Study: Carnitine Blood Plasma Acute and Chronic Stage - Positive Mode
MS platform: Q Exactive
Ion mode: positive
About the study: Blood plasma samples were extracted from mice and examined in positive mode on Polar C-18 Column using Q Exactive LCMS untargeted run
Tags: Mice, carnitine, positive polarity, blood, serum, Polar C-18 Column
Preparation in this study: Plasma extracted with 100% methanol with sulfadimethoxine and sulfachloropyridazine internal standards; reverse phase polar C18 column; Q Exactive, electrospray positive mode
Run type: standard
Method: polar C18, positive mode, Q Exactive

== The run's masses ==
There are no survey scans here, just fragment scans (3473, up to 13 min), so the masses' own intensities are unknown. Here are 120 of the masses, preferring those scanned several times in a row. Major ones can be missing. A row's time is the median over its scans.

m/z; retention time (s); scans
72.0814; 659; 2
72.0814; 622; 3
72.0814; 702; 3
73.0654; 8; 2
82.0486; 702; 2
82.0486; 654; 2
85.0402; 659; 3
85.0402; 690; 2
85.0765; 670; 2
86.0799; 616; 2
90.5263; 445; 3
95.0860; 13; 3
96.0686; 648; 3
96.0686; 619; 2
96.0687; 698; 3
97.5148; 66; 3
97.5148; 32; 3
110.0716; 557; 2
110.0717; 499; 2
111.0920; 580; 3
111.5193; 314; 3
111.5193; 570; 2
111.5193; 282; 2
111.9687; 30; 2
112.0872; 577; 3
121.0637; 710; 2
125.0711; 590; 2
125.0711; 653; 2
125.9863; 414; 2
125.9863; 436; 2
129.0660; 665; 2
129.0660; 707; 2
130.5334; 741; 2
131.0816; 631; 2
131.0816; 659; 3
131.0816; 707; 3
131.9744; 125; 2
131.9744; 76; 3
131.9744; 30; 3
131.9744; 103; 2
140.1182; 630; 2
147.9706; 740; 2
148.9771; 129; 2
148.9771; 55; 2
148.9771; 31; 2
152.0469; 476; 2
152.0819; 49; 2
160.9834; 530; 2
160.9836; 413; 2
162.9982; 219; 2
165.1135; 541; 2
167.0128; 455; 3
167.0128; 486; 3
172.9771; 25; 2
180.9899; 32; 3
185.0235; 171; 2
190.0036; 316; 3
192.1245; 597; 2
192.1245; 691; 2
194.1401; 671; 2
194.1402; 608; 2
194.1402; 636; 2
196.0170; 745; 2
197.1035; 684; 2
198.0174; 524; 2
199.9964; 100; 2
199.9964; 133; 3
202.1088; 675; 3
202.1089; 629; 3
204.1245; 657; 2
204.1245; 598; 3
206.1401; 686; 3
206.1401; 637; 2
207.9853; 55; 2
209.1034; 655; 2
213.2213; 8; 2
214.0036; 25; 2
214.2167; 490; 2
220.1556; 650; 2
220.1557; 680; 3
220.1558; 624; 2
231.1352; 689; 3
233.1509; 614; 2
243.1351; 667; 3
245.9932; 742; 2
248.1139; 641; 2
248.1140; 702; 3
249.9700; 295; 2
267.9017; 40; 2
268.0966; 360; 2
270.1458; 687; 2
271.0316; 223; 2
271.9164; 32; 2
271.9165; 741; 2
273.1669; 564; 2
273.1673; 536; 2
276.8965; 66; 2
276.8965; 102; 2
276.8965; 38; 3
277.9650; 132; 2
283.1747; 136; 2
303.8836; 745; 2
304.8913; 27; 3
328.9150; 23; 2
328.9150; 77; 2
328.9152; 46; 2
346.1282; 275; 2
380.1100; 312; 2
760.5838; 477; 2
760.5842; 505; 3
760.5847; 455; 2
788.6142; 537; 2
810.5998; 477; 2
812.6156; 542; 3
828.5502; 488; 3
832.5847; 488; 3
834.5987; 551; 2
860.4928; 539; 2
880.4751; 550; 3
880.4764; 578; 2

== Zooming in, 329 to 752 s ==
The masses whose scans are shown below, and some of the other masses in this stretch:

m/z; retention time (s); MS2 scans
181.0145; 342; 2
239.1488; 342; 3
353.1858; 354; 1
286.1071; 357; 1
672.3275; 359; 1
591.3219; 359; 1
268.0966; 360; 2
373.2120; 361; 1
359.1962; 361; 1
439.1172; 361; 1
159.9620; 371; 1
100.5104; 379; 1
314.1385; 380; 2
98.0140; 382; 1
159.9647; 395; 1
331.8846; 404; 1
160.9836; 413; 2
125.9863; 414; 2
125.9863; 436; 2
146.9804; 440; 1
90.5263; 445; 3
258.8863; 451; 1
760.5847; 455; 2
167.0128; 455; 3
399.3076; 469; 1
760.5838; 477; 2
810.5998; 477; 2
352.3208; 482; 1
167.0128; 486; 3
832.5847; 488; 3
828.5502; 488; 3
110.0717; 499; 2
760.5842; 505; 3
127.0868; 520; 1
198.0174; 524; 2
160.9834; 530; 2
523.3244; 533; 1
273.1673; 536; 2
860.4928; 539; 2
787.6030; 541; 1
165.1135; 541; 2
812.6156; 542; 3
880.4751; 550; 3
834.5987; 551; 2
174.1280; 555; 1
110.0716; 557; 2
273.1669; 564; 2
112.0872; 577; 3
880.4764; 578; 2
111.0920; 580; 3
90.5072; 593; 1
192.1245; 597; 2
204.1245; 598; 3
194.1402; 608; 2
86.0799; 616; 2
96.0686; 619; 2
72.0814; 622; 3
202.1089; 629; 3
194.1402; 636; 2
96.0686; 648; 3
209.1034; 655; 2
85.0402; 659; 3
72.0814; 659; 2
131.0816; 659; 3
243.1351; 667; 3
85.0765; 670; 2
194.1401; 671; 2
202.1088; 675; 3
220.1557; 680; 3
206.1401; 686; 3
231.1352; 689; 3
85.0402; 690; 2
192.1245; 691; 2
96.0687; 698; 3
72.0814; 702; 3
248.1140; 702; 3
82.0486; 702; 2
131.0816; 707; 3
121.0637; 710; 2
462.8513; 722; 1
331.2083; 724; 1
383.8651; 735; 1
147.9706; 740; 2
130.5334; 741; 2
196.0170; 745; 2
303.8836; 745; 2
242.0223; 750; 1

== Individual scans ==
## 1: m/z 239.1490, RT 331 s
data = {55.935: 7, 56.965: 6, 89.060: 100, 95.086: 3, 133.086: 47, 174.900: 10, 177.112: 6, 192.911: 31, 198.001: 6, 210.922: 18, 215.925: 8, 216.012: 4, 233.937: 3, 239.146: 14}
Likely pentaethylene glycol, OCCOCCOCCOCCOCCO (C10H22O6, [M+H]+). Confidence 0.90. Likely class: Organooxygen compounds.
Assigned peaks: 177.112: C8H17O4+ loss of C2H6O2; 133.086: C6H13O3+; 89.060: C4H9O2+
Structure candidates for C10H22O6 [M+H]+, most likely first: 90% pentaethylene glycol, OCCOCCOCCOCCOCCO; 10% not listed

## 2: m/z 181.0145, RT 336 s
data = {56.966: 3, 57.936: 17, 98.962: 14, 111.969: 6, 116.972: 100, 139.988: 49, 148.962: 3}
Reads as inorganic or metal-containing ion. Confidence 0.80.

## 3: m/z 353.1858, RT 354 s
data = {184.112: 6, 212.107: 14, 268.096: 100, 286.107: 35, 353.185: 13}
Likely O=C(c1cc2cc3c4c(c2oc1=O)CCCN4CCC3)N1CCCCC1 (C21H24N2O3, [M+H]+). Confidence 0.74. Likely class: Coumarins and derivatives.
Assigned peaks: 353.185: precursor; 268.096: C16H14NO3+ loss of C5H11N; 212.107: C14H14NO+; 184.112: C13H14N+
Structure candidates for C21H24N2O3 [M+H]+, most likely first: 74% O=C(c1cc2cc3c4c(c2oc1=O)CCCN4CCC3)N1CCCCC1; 26% not listed

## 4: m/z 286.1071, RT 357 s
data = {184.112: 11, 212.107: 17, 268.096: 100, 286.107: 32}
Likely Coumarin 343, O=C(O)c1cc2cc3c4c(c2oc1=O)CCCN4CCC3 (C16H15NO4, [M+H]+). Confidence 0.81. Likely class: Coumarins and derivatives.
Assigned peaks: 286.107: precursor; 268.096: C16H14NO3+ loss of H2O; 212.107: C14H14NO+ loss of C2H2O3; 184.112: C13H14N+
Structure candidates for C16H15NO4 [M+H]+, most likely first: 81% Coumarin 343, O=C(O)c1cc2cc3c4c(c2oc1=O)CCCN4CCC3; 19% not listed

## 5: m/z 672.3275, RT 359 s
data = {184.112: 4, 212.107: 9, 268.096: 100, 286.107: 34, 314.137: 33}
Ranked ion formulas (unconfirmed): C36H47N3NaO8+, score 0.13. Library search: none.

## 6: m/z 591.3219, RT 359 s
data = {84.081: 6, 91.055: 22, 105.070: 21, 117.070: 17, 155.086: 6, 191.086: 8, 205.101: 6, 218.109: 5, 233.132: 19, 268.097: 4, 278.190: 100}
Best ion formula, uncertain: C38H43N2O4+. Confidence 0.71.
Assigned peaks: 278.190: C20H24N+; 268.097: C16H14NO3+; 233.132: C18H17+; 205.101: C16H13+; 191.086: C15H11+; 155.086: C12H11+; 117.070: C9H9+; 105.070: C8H9+; 91.055: C7H7+; 84.081: C5H10N+

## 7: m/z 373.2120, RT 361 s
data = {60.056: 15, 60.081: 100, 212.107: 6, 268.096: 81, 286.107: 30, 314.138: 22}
By mass alone: 60.081 C3H10N+. Ranked ion formulas (unconfirmed): C21H29N2O4+, score 0.48. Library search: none.

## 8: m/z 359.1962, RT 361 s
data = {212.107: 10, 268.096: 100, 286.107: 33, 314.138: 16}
Best ion formula, uncertain: C20H27N2O4+. Much of the strong signal is not assigned to this ion.

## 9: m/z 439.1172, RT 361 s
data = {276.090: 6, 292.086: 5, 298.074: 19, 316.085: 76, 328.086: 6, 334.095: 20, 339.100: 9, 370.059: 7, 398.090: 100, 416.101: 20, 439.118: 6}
Ranked ion formulas (unconfirmed): C19H23N2O8S+, score 0.70. Top candidate: [M+H]+ of C19H22N2O8S. If C19H23N2O8S+: assigned product ions: 398.090 C17H20NO8S+, 370.059 C15H16NO8S+, 334.095 C13H20NO7S+, 328.086 C14H18NO6S+, 316.085 C13H18NO6S+, 298.074 C13H16NO5S+, 292.086 C11H18NO6S+, 276.090 C11H18NO5S+. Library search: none.

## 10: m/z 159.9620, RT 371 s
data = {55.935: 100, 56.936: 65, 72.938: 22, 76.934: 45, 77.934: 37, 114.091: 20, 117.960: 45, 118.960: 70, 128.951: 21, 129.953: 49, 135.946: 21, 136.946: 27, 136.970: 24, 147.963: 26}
Reads as inorganic or metal-containing ion. Confidence 0.80.

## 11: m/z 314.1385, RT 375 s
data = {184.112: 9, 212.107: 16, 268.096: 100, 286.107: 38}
Likely Coumarin 314, CCOC(=O)c1cc2cc3c4c(c2oc1=O)CCCN4CCC3 (C18H19NO4, [M+H]+). Confidence 0.70. Likely class: Coumarins and derivatives.
Assigned peaks: 286.107: C16H16NO4+ loss of C2H4; 268.096: C16H14NO3+ loss of C2H6O; 212.107: C14H14NO+; 184.112: C13H14N+
Structure candidates for C18H19NO4 [M+H]+, most likely first: 70% Coumarin 314, CCOC(=O)c1cc2cc3c4c(c2oc1=O)CCCN4CCC3; 30% not listed

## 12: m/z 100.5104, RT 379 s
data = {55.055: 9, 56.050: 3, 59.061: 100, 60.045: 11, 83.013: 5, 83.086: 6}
No formula scored well. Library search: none.

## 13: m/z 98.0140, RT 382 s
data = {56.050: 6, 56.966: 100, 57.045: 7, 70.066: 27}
No formula scored well. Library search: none.

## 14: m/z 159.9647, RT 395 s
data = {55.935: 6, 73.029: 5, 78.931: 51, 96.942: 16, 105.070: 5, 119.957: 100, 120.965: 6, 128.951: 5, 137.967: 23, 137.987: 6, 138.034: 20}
Reads as inorganic or metal-containing ion. Confidence 0.80.

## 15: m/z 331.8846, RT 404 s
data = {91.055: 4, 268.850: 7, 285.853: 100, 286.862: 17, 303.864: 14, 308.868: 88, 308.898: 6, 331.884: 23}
Reads as inorganic or metal-containing ion. Confidence 0.80.

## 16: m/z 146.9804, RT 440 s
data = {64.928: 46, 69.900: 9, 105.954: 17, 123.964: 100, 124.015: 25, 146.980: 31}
Reads as inorganic or metal-containing ion. Confidence 0.80.

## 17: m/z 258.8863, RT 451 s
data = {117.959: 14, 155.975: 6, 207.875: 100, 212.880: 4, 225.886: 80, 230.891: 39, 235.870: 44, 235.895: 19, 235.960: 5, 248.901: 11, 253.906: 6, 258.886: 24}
Reads as iron adduct ion (Fe2C4H5NO5+). Confidence 0.76.

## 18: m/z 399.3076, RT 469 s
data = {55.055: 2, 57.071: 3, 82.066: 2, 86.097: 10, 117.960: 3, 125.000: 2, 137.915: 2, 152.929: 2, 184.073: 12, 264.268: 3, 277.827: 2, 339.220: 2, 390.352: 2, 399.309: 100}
By mass alone: 86.097 C5H12N+, 82.066 C5H8N+, 57.071 C4H9+, 55.055 C4H7+. No formula scored well. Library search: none.

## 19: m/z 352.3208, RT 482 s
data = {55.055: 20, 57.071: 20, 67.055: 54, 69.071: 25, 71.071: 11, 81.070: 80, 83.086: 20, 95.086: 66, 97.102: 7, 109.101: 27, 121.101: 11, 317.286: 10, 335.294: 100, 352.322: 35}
Composition C22H42NO2+; not identified further. Confidence 1.00. Likely class: Fatty Acyls.
Assigned peaks: 352.322: precursor; 317.286: C22H37O+ loss of H2O + NH3; 121.101: C9H13+; 109.101: C8H13+; 97.102: C7H13+; 95.086: C7H11+; 83.086: C6H11+; 81.070: C6H9+; 69.071: C5H9+; 67.055: C5H7+; 57.071: C4H9+; 55.055: C4H7+

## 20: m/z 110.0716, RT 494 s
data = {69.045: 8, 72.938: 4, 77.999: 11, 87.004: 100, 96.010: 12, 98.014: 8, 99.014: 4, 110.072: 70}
C5H8N3+; most likely C5H7N3 as [M+H]+. No structure assigned. Much of the strong signal is not assigned to this ion.

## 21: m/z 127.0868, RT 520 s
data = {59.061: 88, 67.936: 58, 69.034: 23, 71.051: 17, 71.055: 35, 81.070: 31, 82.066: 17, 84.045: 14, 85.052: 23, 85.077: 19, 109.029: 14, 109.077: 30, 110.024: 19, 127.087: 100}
C6H11N2O+; most likely C6H10N2O as [M+H]+. No structure assigned. Confidence 0.79.
Assigned peaks: 127.087: precursor; 109.077: C6H9N2+ loss of H2O; 85.077: C4H9N2+ loss of C2H2O; 84.045: C4H6NO+ loss of C2H5N; 82.066: C5H8N+ loss of CH3NO; 69.034: C4H5O+ loss of C2H6N2; 59.061: C2H7N2+ loss of C4H4O

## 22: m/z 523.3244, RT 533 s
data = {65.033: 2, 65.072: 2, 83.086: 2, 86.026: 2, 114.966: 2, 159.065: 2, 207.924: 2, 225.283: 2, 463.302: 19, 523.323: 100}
Composition C27H48NaO8+; not identified further. This ion alone may not settle the call.

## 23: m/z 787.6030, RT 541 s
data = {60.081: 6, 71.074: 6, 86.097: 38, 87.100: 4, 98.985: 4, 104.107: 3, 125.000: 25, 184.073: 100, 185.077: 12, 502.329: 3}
Composition C44H85NO8P+; not identified further. Confidence 0.94. Likely class: Glycerophospholipids. The selected precursor is its M+1 isotope peak.

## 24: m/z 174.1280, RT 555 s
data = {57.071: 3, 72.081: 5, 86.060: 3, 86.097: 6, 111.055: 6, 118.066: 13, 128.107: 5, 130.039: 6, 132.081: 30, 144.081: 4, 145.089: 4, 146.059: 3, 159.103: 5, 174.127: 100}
Likely 2,2,4-Trimethyl-1,2-dihydroquinoline, CC1=CC(C)(C)Nc2ccccc21 (C12H15N, [M+H]+). Confidence 0.79.
Assigned peaks: 174.127: precursor; 145.089: C10H11N+•; 144.081: C10H10N+ loss of C2H6; 132.081: C9H10N+ loss of C3H6; 118.066: C8H8N+ loss of C4H8; 86.097: C5H12N+ loss of C7H4; 72.081: C4H10N+; 57.071: C4H9+
Structure candidates for C12H15N [M+H]+, most likely first: 79% 2,2,4-Trimethyl-1,2-dihydroquinoline, CC1=CC(C)(C)Nc2ccccc21; 21% not listed

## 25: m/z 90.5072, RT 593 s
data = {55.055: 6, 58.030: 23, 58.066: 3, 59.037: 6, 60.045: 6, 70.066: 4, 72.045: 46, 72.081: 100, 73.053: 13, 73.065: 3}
No formula scored well. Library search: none.

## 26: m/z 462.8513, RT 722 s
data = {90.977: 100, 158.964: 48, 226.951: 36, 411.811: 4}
Reads as salt cluster ion (C4H8O10Cl2Na6K+). Confidence 0.87.

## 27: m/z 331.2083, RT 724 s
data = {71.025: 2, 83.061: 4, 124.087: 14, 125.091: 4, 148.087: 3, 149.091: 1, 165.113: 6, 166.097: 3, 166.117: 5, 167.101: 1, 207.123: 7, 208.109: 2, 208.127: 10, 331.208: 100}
By mass alone: 166.097 C8H12N3O+, 148.087 C8H10N3+, 124.087 C6H10N3+, 83.061 C4H7N2+, 71.025 C2H3N2O+. No formula scored well. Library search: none.

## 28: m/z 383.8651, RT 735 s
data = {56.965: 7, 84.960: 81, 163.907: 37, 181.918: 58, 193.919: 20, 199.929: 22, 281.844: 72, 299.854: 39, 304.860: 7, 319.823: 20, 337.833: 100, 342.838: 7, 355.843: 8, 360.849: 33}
Reads as inorganic or metal-containing ion. Confidence 0.65.

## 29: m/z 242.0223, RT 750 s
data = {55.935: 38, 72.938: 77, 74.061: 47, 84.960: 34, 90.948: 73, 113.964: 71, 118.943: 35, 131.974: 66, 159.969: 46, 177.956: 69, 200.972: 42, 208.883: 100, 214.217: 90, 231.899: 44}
Reads as inorganic or metal-containing ion. Confidence 0.80.

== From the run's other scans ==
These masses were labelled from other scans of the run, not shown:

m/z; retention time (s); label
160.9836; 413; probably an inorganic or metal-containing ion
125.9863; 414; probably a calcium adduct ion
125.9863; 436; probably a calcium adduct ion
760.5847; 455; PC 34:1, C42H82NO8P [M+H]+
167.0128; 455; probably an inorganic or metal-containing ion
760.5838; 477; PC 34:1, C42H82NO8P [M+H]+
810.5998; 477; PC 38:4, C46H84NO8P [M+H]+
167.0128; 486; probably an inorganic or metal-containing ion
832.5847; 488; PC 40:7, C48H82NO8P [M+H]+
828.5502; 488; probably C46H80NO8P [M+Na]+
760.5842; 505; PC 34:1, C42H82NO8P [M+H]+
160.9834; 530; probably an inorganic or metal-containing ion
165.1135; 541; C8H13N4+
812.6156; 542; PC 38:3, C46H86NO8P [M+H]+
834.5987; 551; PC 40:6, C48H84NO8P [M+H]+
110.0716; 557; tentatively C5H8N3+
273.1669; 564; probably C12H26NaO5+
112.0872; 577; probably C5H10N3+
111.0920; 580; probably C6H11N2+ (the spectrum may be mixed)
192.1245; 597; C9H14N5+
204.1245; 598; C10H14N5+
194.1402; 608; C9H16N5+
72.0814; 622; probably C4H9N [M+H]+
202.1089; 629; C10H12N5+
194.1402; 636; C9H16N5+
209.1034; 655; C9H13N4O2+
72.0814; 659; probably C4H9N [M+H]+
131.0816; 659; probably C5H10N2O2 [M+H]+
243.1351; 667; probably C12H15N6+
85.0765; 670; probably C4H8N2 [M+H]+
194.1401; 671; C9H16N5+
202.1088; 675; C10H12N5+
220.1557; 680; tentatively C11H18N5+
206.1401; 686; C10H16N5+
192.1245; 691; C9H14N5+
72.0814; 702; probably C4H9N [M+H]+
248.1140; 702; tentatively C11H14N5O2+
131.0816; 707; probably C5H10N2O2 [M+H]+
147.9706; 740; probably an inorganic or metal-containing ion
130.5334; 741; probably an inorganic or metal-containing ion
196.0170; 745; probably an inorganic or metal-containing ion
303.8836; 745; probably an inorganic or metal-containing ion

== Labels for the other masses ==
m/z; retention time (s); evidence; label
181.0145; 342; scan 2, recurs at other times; probably an inorganic or metal-containing ion (perhaps background, or a peak's tail)
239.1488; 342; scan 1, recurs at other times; likely pentaethylene glycol, C10H22O6 [M+H]+, usually a lab contaminant (perhaps background, or a peak's tail)
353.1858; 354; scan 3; likely O=C(c1cc2cc3c4c(c2oc1=O)CCCN4CCC3)N1CCCCC1, C21H24N2O3 [M+H]+
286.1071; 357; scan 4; likely Coumarin 343, C16H15NO4 [M+H]+, usually a lab contaminant
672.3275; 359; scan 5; unknown
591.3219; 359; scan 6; tentatively C38H43N2O4+
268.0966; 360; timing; probably [M+H-H2O]+ of the molecule that gives 286.1071 (likely Coumarin 343), usually a lab contaminant
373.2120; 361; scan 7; unknown
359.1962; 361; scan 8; tentatively C20H27N2O4+ (the spectrum may be mixed)
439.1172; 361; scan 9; unknown
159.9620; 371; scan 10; probably an inorganic or metal-containing ion
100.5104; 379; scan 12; unknown
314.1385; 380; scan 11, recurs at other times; likely Coumarin 314, C18H19NO4 [M+H]+, usually a lab contaminant (perhaps background, or a peak's tail)
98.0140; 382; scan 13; unknown
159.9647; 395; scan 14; probably an inorganic or metal-containing ion
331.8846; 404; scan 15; probably an inorganic or metal-containing ion
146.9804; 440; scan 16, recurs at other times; probably an inorganic or metal-containing ion (perhaps background, or a peak's tail)
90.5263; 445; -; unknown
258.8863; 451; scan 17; probably an iron adduct ion
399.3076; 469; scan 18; unknown
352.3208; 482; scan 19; C22H42NO2+
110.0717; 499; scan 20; probably C5H7N3 [M+H]+ (the spectrum may be mixed)
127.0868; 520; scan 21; probably C6H10N2O [M+H]+
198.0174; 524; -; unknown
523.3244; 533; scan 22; probably C27H48NaO8+
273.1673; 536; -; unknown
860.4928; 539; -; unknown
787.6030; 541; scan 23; perhaps an isotope peak of C44H85NO8P+
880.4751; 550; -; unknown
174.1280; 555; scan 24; likely 2,2,4-Trimethyl-1,2-dihydroquinoline, C12H15N [M+H]+, usually a lab contaminant
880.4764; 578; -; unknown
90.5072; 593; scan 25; unknown
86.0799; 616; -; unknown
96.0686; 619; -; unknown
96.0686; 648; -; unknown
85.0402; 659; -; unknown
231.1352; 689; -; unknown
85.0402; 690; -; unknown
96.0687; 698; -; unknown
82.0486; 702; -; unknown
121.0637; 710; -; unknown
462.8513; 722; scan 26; probably a salt cluster ion
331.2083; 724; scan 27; unknown
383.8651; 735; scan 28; probably an inorganic or metal-containing ion
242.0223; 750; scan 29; probably an inorganic or metal-containing ion

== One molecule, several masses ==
- At 357 s, 2 masses probably come from one molecule, likely Coumarin 343 (C16H15NO4), usually a lab contaminant: 286.1071 [M+H]+ and 268.0966 [M+H-H2O]+.